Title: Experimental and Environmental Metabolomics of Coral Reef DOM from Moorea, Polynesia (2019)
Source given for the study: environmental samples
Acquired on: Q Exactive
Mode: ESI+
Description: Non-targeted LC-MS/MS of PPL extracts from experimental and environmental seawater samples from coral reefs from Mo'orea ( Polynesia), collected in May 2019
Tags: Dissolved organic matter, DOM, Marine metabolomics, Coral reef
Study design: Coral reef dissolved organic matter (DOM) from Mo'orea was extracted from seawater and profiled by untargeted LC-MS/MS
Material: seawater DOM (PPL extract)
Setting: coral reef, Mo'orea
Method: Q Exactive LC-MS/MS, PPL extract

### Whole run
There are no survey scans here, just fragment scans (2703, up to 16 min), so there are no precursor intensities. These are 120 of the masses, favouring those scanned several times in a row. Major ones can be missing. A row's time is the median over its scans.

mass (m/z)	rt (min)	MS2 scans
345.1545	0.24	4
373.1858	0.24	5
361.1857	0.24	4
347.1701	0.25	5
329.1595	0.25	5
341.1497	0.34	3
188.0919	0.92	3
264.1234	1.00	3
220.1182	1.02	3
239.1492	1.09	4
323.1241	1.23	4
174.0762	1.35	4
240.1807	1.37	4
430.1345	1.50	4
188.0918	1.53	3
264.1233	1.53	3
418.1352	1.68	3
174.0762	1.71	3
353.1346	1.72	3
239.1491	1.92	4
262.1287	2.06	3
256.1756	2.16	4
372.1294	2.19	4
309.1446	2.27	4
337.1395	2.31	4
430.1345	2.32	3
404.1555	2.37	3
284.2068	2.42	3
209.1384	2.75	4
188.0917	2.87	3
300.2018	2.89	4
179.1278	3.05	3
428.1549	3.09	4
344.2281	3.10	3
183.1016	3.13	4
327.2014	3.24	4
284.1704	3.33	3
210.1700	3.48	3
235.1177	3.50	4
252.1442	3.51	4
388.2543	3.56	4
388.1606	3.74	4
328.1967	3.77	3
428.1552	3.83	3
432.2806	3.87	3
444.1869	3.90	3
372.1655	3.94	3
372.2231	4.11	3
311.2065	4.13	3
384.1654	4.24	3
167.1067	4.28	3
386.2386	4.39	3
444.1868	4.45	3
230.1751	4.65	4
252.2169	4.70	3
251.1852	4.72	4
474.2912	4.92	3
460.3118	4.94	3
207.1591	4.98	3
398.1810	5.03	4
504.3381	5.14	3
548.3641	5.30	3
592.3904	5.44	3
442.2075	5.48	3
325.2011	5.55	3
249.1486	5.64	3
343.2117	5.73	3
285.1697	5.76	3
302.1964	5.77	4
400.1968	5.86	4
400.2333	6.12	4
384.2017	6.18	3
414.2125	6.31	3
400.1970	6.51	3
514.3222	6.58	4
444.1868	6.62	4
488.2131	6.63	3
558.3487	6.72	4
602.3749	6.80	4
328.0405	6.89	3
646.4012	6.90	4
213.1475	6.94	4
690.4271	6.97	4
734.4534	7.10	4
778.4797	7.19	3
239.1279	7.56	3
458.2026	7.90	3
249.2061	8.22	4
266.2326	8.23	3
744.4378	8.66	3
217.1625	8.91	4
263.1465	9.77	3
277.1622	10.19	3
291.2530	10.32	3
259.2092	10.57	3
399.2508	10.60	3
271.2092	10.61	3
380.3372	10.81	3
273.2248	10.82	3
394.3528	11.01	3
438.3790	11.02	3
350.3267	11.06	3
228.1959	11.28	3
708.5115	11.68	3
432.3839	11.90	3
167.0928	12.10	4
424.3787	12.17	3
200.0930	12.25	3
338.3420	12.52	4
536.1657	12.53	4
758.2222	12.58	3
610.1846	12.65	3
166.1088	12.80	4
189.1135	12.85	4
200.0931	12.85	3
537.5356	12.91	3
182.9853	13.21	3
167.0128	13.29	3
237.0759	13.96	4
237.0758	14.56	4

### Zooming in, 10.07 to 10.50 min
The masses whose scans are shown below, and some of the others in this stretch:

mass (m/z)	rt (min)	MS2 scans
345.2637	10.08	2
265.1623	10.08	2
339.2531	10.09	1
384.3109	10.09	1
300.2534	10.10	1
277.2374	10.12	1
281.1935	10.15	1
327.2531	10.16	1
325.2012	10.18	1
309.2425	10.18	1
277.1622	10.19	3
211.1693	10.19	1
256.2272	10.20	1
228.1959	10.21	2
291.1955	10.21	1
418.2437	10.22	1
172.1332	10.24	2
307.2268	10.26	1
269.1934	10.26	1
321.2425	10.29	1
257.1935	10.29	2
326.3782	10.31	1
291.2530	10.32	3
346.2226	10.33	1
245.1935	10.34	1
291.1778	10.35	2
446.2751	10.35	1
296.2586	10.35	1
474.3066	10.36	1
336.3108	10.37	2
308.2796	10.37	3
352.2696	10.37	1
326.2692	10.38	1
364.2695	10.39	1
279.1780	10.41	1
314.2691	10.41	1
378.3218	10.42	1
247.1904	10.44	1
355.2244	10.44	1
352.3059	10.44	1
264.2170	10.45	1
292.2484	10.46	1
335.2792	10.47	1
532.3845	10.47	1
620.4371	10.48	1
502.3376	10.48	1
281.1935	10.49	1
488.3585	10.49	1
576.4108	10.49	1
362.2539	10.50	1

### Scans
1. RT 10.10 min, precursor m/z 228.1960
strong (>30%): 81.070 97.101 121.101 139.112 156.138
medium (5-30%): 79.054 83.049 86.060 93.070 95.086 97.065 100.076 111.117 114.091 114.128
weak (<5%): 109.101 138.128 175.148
Ion formula C13H26NO2+; adduct and structure open.
Peak formulas, by exact mass:
  79.054 C6H7+
  81.070 C6H9+
  83.049 C5H7O+
  86.060 C4H8NO+
  93.070 C7H9+
  95.086 C7H11+
  97.065 C6H9O+
  97.101 C7H13+
  100.076 C5H10NO+
  111.117 C8H15+
  114.091 C6H12NO+
  114.128 C7H16N+
  121.101 C9H13+
  139.112 C9H15O+ (loss of C4H11NO)
  156.138 C9H18NO+ (loss of C4H8O)

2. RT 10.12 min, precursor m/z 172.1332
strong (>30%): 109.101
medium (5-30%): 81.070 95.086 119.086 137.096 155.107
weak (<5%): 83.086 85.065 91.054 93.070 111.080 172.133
Ion formula C9H18NO2+; adduct and structure open.
Peak formulas, by exact mass:
  81.070 C6H9+ (loss of C3H9NO2)
  83.086 C6H11+ (loss of C3H7NO2)
  95.086 C7H11+ (loss of C2H7NO2)
  109.101 C8H13+ (loss of CH5NO2)
  111.080 C7H11O+ (loss of C2H7NO)
  119.086 C9H11+ (loss of 2 H2O + NH3)
  137.096 C9H13O+ (loss of H2O + NH3)
  155.107 C9H15O2+ (loss of NH3)
  172.133 precursor

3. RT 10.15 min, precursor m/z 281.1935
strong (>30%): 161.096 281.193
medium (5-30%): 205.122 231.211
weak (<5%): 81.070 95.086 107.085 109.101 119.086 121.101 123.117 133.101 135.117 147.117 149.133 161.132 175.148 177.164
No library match. No confident formula. Low-mass fragments fit 161.132 C12H17+, 149.133 C11H17+, 135.117 C10H15+, 123.117 C9H15+, 121.101 C9H13+, 109.101 C8H13+, 95.086 C7H11+, 81.070 C6H9+.

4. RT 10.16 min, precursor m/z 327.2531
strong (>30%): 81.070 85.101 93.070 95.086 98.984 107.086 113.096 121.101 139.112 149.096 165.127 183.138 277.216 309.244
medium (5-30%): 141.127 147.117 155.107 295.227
C19H35O4+; most likely C19H34O4 as [M+H]+. No structure assigned. Likely class: Fatty Acyls.
Peak formulas, by exact mass:
  81.070 C6H9+
  85.101 C6H13+
  93.070 C7H9+
  95.086 C7H11+
  107.086 C8H11+
  113.096 C7H13O+
  121.101 C9H13+
  139.112 C9H15O+
  141.127 C9H17O+
  147.117 C11H15+
  149.096 C10H13O+
  155.107 C9H15O2+
  165.127 C11H17O+
  183.138 C11H19O2+
  277.216 C18H29O2+
  295.227 C18H31O3+ (loss of CH4O)

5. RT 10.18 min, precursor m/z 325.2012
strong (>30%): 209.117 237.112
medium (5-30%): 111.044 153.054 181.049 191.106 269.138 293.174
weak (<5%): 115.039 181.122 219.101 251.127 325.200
Ion formula probably C18H29O5+.
Peak formulas, by exact mass:
  111.044 C6H7O2+
  153.054 C8H9O3+
  181.049 C9H9O4+
  191.106 C12H15O2+
  209.117 C12H17O3+
  237.112 C13H17O4+ (loss of C5H12O)
  269.138 C14H21O5+ (loss of C4H8)
  293.174 C17H25O4+ (loss of CH4O)
  325.200 precursor

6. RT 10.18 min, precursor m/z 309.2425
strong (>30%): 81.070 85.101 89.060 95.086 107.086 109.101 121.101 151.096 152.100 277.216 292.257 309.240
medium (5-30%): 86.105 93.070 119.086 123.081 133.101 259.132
Elutes with scan 4, and the two masses fit one molecule, C19H34O4, as [M+H]+ there and [M+H-H2O]+ here. Going by this scan only: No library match. No confident formula. Neutral losses: CH4O to 277.216. Low-mass fragments fit 123.081 C8H11O+, 121.101 C9H13+, 119.086 C9H11+, 109.101 C8H13+, 107.086 C8H11+, 95.086 C7H11+, 93.070 C7H9+, 89.060 C4H9O2+, 85.101 C6H13+, 81.070 C6H9+. Possible markers: 89.060 (polyethylene glycol unit).

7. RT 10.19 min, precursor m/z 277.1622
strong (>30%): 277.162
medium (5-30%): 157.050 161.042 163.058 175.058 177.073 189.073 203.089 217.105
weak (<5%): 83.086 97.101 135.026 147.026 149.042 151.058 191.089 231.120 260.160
Ion formula C17H25OS+; adduct and structure open.
Peak formulas, by exact mass:
  83.086 C6H11+
  97.101 C7H13+
  135.026 C8H7S+
  147.026 C9H7S+
  149.042 C9H9S+
  151.058 C9H11S+
  161.042 C10H9S+
  163.058 C10H11S+
  175.058 C11H11S+
  177.073 C11H13S+
  189.073 C12H13S+ (loss of C5H12O)
  191.089 C12H15S+ (loss of C5H10O)
  203.089 C13H15S+ (loss of C4H10O)
  217.105 C14H17S+ (loss of C3H8O)
  231.120 C15H19S+ (loss of C2H6O)
  277.162 precursor

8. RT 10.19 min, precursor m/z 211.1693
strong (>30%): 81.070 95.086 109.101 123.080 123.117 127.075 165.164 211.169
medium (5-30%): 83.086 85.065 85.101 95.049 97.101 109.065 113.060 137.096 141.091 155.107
C13H23O2+; most likely C13H22O2 as [M+H]+. No structure assigned.
Peak formulas, by exact mass:
  81.070 C6H9+
  83.086 C6H11+
  85.065 C5H9O+
  85.101 C6H13+
  95.049 C6H7O+
  95.086 C7H11+
  97.101 C7H13+
  109.065 C7H9O+
  109.101 C8H13+
  113.060 C6H9O2+ (loss of C7H14)
  123.080 C8H11O+ (loss of C5H12O)
  123.117 C9H15+ (loss of C4H8O2)
  127.075 C7H11O2+ (loss of C6H12)
  137.096 C9H13O+ (loss of C4H10O)
  141.091 C8H13O2+ (loss of C5H10)
  155.107 C9H15O2+ (loss of C4H8)
  165.164 C12H21+ (loss of CH2O2)
  211.169 precursor

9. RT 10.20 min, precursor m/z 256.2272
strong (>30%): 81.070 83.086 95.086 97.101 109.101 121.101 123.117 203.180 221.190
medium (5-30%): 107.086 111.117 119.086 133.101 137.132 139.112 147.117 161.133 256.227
Ion formula C15H30NO2+; adduct and structure open.
Peak formulas, by exact mass:
  81.070 C6H9+
  83.086 C6H11+
  95.086 C7H11+
  97.101 C7H13+
  107.086 C8H11+
  109.101 C8H13+
  111.117 C8H15+
  119.086 C9H11+
  121.101 C9H13+
  123.117 C9H15+
  133.101 C10H13+
  137.132 C10H17+
  139.112 C9H15O+
  161.133 C12H17+
  203.180 C15H23+ (loss of 2 H2O + NH3)
  221.190 C15H25O+ (loss of H2O + NH3)
  256.227 precursor

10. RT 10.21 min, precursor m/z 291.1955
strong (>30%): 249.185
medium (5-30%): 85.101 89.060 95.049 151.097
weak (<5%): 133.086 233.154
C18H27O3+; most likely C18H26O3 as [M+H]+. No structure assigned.
Peak formulas, by exact mass:
  85.101 C6H13+
  95.049 C6H7O+
  249.185 C16H25O2+ (loss of C2H2O)

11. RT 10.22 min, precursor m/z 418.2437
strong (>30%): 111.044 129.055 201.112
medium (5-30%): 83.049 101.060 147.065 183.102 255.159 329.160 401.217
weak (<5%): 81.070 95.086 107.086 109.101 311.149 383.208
Ion formula C20H36NO8+; adduct and structure open.
Peak formulas, by exact mass:
  83.049 C5H7O+
  101.060 C5H9O2+
  111.044 C6H7O2+
  129.055 C6H9O3+
  147.065 C6H11O4+
  183.102 C10H15O3+
  201.112 C10H17O4+
  255.159 C14H23O4+
  329.160 C16H25O7+ (loss of C4H11NO)
  401.217 C20H33O8+ (loss of NH3)

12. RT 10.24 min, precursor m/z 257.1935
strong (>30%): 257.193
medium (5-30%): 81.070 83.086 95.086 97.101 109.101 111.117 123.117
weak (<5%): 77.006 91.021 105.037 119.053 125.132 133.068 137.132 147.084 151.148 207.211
Ion formula C15H29OS+; adduct and structure open.
Peak formulas, by exact mass:
  77.006 C2H5OS+
  81.070 C6H9+
  83.086 C6H11+
  91.021 C3H7OS+
  95.086 C7H11+
  97.101 C7H13+
  105.037 C4H9OS+
  109.101 C8H13+
  111.117 C8H15+
  119.053 C5H11OS+
  123.117 C9H15+
  125.132 C9H17+
  133.068 C6H13OS+
  137.132 C10H17+
  147.084 C7H15OS+
  151.148 C11H19+
  207.211 C15H27+ (loss of H2OS)
  257.193 precursor

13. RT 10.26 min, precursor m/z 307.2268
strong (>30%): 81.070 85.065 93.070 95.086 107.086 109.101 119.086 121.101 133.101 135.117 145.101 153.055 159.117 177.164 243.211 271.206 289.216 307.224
Ion formula C19H31O3+; adduct and structure open.
Peak formulas, by exact mass:
  81.070 C6H9+
  85.065 C5H9O+
  93.070 C7H9+
  95.086 C7H11+
  107.086 C8H11+
  109.101 C8H13+
  119.086 C9H11+
  121.101 C9H13+
  133.101 C10H13+
  135.117 C10H15+
  145.101 C11H13+
  153.055 C8H9O3+
  159.117 C12H15+
  177.164 C13H21+
  243.211 C18H27+ (loss of CH2O2 + H2O)
  271.206 C19H27O+ (loss of 2 H2O)
  289.216 C19H29O2+ (loss of H2O)
  307.224 precursor

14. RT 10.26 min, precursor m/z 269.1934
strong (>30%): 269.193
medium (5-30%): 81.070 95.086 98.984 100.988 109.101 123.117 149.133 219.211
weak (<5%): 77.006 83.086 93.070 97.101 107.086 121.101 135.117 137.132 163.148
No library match. No confident formula. Low-mass fragments fit 163.148 C12H19+, 149.133 C11H17+, 137.132 C10H17+, 135.117 C10H15+, 123.117 C9H15+, 121.101 C9H13+, 109.101 C8H13+, 107.086 C8H11+, 97.101 C7H13+, 95.086 C7H11+, 93.070 C7H9+, 83.086 C6H11+, 81.070 C6H9+.

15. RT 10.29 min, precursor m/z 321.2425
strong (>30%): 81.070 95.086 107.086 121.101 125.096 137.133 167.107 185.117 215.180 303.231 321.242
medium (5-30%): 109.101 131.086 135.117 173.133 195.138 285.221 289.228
C20H33O3+; most likely C20H32O3 as [M+H]+. No structure assigned.
Peak formulas, by exact mass:
  81.070 C6H9+
  95.086 C7H11+
  107.086 C8H11+
  109.101 C8H13+
  121.101 C9H13+
  125.096 C8H13O+
  131.086 C10H11+
  135.117 C10H15+
  137.133 C10H17+
  167.107 C10H15O2+
  173.133 C13H17+
  185.117 C10H17O3+
  195.138 C12H19O2+
  215.180 C16H23+
  285.221 C20H29O+ (loss of 2 H2O)
  303.231 C20H31O2+ (loss of H2O)
  321.242 precursor

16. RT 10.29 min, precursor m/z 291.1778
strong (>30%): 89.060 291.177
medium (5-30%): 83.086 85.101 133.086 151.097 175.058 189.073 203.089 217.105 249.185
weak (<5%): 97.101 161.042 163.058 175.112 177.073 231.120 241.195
Ion formula probably C18H27OS+. A better scan would help confirm this.

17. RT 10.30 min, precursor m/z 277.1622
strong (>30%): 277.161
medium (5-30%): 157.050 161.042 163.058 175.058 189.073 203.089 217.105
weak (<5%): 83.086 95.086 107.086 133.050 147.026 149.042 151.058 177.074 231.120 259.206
Ion formula C17H25OS+; adduct and structure open.
Peak formulas, by exact mass:
  83.086 C6H11+
  95.086 C7H11+
  107.086 C8H11+
  147.026 C9H7S+
  149.042 C9H9S+
  151.058 C9H11S+
  161.042 C10H9S+
  163.058 C10H11S+
  175.058 C11H11S+
  177.074 C11H13S+
  189.073 C12H13S+ (loss of C5H12O)
  203.089 C13H15S+ (loss of C4H10O)
  217.105 C14H17S+ (loss of C3H8O)
  231.120 C15H19S+ (loss of C2H6O)
  277.161 precursor

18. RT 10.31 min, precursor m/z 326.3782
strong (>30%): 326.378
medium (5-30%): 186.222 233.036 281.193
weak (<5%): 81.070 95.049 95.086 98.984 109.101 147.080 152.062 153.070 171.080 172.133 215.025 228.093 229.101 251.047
Ion formula C22H48N+; adduct and structure open.

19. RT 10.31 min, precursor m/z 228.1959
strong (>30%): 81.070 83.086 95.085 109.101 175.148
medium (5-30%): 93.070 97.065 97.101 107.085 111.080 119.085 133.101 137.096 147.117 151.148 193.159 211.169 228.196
Elutes with scan 8, and together they fit one molecule, C13H22O2, as [M+H]+ there and [M+NH4]+ here. So this ion is probably C13H26NO2+.
Peak formulas, by exact mass:
  81.070 C6H9+
  83.086 C6H11+
  93.070 C7H9+
  95.085 C7H11+
  97.065 C6H9O+
  97.101 C7H13+
  107.085 C8H11+
  109.101 C8H13+
  111.080 C7H11O+
  119.085 C9H11+
  133.101 C10H13+
  147.117 C11H15+
  151.148 C11H19+ (loss of C2H7NO2)
  175.148 C13H19+ (loss of 2 H2O + NH3)
  193.159 C13H21O+ (loss of H2O + NH3)
  211.169 C13H23O2+ (loss of NH3)
  228.196 precursor

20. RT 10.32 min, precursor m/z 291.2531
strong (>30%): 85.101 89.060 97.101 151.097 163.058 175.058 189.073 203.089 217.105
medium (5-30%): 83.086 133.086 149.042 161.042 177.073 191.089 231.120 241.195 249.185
C16H35O4+; most likely C16H34O4 as [M+H]+. No structure assigned.

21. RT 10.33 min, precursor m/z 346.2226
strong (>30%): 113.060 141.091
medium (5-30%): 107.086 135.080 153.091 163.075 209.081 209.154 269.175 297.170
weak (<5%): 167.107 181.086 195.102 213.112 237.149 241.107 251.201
C17H32NO6+; most likely C17H28O6 as [M+NH4]+. No structure assigned.
Peak formulas, by exact mass:
  107.086 C8H11+
  113.060 C6H9O2+
  135.080 C9H11O+
  141.091 C8H13O2+
  153.091 C9H13O2+
  163.075 C10H11O2+
  209.154 C13H21O2+
  269.175 C15H25O4+ (loss of C2H7NO2)
  297.170 C16H25O5+

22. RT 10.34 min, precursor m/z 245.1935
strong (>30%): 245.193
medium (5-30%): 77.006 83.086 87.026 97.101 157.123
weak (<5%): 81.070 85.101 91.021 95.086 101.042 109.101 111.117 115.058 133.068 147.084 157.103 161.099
C14H29OS+; most likely C14H28OS as [M+H]+. No structure assigned.
Peak formulas, by exact mass:
  77.006 C2H5OS+
  81.070 C6H9+
  83.086 C6H11+
  85.101 C6H13+
  87.026 C4H7S+
  91.021 C3H7OS+
  95.086 C7H11+
  97.101 C7H13+
  101.042 C5H9S+
  109.101 C8H13+
  111.117 C8H15+
  115.058 C6H11S+
  133.068 C6H13OS+
  147.084 C7H15OS+ (loss of C7H14)
  161.099 C8H17OS+ (loss of C6H12)
  245.193 precursor

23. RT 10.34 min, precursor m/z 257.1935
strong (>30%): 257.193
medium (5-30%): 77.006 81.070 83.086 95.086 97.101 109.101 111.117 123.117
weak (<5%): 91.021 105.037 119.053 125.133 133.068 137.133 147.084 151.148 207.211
Ion formula C15H29OS+; adduct and structure open.
Peak formulas, by exact mass:
  77.006 C2H5OS+
  81.070 C6H9+
  83.086 C6H11+
  91.021 C3H7OS+
  95.086 C7H11+
  97.101 C7H13+
  105.037 C4H9OS+
  109.101 C8H13+
  111.117 C8H15+
  119.053 C5H11OS+
  123.117 C9H15+
  125.133 C9H17+
  133.068 C6H13OS+
  137.133 C10H17+
  147.084 C7H15OS+
  151.148 C11H19+
  207.211 C15H27+ (loss of H2OS)
  257.193 precursor

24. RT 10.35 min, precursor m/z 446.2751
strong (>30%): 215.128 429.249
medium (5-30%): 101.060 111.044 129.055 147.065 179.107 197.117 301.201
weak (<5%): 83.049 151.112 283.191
Ion formula C22H40NO8+; adduct and structure open.
Peak formulas, by exact mass:
  83.049 C5H7O+
  101.060 C5H9O2+
  111.044 C6H7O2+
  129.055 C6H9O3+
  147.065 C6H11O4+
  179.107 C11H15O2+
  197.117 C11H17O3+
  215.128 C11H19O4+
  283.191 C16H27O4+
  301.201 C16H29O5+
  429.249 C22H37O8+ (loss of NH3)

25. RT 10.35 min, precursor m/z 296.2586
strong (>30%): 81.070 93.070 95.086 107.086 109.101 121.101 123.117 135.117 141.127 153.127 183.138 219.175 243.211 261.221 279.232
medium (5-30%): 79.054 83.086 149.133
Ion formula C18H34NO2+; adduct and structure open.
Peak formulas, by exact mass:
  79.054 C6H7+
  81.070 C6H9+
  83.086 C6H11+
  93.070 C7H9+
  95.086 C7H11+
  107.086 C8H11+
  109.101 C8H13+
  121.101 C9H13+
  123.117 C9H15+
  135.117 C10H15+
  141.127 C9H17O+
  149.133 C11H17+
  153.127 C10H17O+
  183.138 C11H19O2+
  219.175 C15H23O+
  243.211 C18H27+ (loss of 2 H2O + NH3)
  261.221 C18H29O+ (loss of H2O + NH3)
  279.232 C18H31O2+ (loss of NH3)

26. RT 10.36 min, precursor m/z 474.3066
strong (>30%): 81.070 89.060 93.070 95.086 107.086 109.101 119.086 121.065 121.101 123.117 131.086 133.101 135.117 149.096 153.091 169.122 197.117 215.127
Ion formula probably C24H44NO8+.
Peak formulas, by exact mass:
  81.070 C6H9+
  89.060 C4H9O2+
  93.070 C7H9+
  95.086 C7H11+
  107.086 C8H11+
  109.101 C8H13+
  119.086 C9H11+
  121.065 C8H9O+
  121.101 C9H13+
  123.117 C9H15+
  131.086 C10H11+
  133.101 C10H13+
  135.117 C10H15+
  149.096 C10H13O+
  153.091 C9H13O2+
  169.122 C10H17O2+
  197.117 C11H17O3+
  215.127 C11H19O4+

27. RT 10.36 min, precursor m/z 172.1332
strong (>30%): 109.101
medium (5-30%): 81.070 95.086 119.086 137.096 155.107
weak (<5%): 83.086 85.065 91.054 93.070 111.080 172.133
Ion formula C9H18NO2+; adduct and structure open.
Peak formulas, by exact mass:
  81.070 C6H9+ (loss of C3H9NO2)
  83.086 C6H11+ (loss of C3H7NO2)
  95.086 C7H11+ (loss of C2H7NO2)
  109.101 C8H13+ (loss of CH5NO2)
  111.080 C7H11O+ (loss of C2H7NO)
  119.086 C9H11+ (loss of 2 H2O + NH3)
  137.096 C9H13O+ (loss of H2O + NH3)
  155.107 C9H15O2+ (loss of NH3)
  172.133 precursor

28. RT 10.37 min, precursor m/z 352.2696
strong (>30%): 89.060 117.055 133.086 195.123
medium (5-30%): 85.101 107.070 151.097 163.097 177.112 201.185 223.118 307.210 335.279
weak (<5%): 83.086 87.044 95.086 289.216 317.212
C17H38NO6+; most likely C17H34O6 as [M+NH4]+. No structure assigned.
Peak formulas, by exact mass:
  83.086 C6H11+
  85.101 C6H13+
  87.044 C4H7O2+
  89.060 C4H9O2+
  107.070 C4H11O3+
  117.055 C5H9O3+
  133.086 C6H13O3+
  151.097 C6H15O4+
  163.097 C7H15O4+
  177.112 C8H17O4+
  195.123 C8H19O5+
  201.185 C12H25O2+
  223.118 C9H19O6+

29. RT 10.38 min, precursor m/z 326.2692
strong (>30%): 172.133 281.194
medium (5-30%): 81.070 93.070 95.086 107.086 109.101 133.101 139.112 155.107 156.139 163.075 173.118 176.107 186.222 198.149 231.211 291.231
Ion formula probably C19H36NO3+.
Peak formulas, by exact mass:
  81.070 C6H9+
  93.070 C7H9+
  95.086 C7H11+
  107.086 C8H11+
  109.101 C8H13+
  133.101 C10H13+
  139.112 C9H15O+
  155.107 C9H15O2+
  156.139 C9H18NO+
  163.075 C10H11O2+
  172.133 C9H18NO2+
  173.118 C9H17O3+
  176.107 C11H14NO+
  186.222 C12H28N+
  198.149 C11H20NO2+
  231.211 C17H27+

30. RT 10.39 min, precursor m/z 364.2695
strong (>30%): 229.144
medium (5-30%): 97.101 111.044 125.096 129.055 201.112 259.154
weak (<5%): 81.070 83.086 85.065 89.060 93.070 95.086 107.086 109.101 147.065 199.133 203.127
C18H38NO6+; most likely C18H34O6 as [M+NH4]+. No structure assigned.

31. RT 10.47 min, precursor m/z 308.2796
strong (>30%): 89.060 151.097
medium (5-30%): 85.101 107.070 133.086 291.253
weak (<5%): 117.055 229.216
Elutes with scan 20, and together they fit one molecule, C16H34O4, as [M+H]+ there and [M+NH4]+ here. Tentatively 2-[2-(2-decoxyethoxy)ethoxy]ethanol, CCCCCCCCCCOCCOCCOCCO or a related isomer (C16H34O4, [M+NH4]+). Likely class: Organooxygen compounds.
Peak formulas, by exact mass:
  85.101 C6H13+
  107.070 C4H11O3+
  151.097 C6H15O4+
  291.253 C16H35O4+ (loss of NH3)

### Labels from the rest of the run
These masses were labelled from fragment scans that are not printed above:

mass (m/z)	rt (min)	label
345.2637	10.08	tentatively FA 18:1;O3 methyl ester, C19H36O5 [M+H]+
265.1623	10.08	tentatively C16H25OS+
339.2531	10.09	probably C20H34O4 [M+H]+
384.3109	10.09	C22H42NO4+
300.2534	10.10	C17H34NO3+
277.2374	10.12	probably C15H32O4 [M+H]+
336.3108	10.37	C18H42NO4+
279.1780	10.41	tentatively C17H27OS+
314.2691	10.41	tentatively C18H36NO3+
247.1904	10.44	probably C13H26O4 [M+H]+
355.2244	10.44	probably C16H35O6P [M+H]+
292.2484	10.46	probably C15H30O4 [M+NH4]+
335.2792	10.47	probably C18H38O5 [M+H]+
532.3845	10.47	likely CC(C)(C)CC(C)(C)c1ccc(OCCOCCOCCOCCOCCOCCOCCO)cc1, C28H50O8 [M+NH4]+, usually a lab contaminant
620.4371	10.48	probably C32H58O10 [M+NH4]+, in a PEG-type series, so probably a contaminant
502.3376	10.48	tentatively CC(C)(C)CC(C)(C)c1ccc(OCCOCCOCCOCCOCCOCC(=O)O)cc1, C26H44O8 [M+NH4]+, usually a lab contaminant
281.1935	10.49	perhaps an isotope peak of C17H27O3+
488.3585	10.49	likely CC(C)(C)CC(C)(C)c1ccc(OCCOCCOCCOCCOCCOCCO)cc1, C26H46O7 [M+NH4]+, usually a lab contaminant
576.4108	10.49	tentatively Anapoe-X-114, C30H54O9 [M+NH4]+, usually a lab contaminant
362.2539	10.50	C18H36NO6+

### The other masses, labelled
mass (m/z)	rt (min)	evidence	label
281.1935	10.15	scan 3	unassigned
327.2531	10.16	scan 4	probably C19H34O4 [M+H]+
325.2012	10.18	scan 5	tentatively C18H29O5+
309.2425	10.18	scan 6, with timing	probably [M+H-H2O]+ of the molecule that gives 327.2531 (C19H34O4)
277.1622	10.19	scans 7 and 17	C17H25OS+
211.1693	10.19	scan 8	probably C13H22O2 [M+H]+
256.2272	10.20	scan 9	C15H30NO2+
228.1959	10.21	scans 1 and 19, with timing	probably [M+NH4]+ of the molecule that gives 211.1693 (C13H22O2)
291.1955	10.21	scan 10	probably C18H26O3 [M+H]+
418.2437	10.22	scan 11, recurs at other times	C20H36NO8+ (perhaps background, or a peak's tail)
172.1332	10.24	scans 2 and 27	C9H18NO2+
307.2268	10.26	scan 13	C19H31O3+
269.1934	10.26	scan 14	unassigned
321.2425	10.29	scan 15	probably C20H32O3 [M+H]+
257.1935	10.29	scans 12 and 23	C15H29OS+
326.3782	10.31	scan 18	probably C22H48N+
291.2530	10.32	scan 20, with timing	probably [M+H]+ of the molecule that gives 308.2796 (tentatively 2-[2-(2-decoxyethoxy)ethoxy]ethanol or an isomer), usually a lab contaminant
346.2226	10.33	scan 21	probably C17H28O6 [M+NH4]+
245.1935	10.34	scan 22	probably C14H28OS [M+H]+
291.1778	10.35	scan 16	tentatively C18H27OS+
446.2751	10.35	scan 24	C22H40NO8+
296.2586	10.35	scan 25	C18H34NO2+
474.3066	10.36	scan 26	tentatively C24H44NO8+
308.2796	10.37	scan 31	tentatively 2-[2-(2-decoxyethoxy)ethoxy]ethanol or an isomer, C16H34O4 [M+NH4]+, usually a lab contaminant
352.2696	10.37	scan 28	probably C17H34O6 [M+NH4]+
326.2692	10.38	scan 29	tentatively C19H36NO3+
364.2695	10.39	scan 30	probably C18H34O6 [M+NH4]+
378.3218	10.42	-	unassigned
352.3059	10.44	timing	probably [M+NH4]+ of the molecule that gives 335.2792 (C18H38O5)
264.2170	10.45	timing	probably [M+NH4]+ of the molecule that gives 247.1904 (C13H26O4)

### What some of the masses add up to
- At 10.16 min, 2 masses probably come from one molecule, C19H34O4: 327.2531 [M+H]+ and 309.2425 [M+H-H2O]+.
- At 10.19 min, 2 masses probably come from one molecule, C13H22O2: 211.1693 [M+H]+ and 228.1959 [M+NH4]+.
- At 10.37 min, 2 masses probably come from one molecule, tentatively 2-[2-(2-decoxyethoxy)ethoxy]ethanol or an isomer (C16H34O4), usually a lab contaminant: 308.2796 [M+NH4]+ and 291.2530 [M+H]+.
- At 10.44 min, 2 masses probably come from one molecule, C13H26O4: 247.1904 [M+H]+ and 264.2170 [M+NH4]+.
- At 10.47 min, 2 masses probably come from one molecule, C18H38O5: 335.2792 [M+H]+ and 352.3059 [M+NH4]+.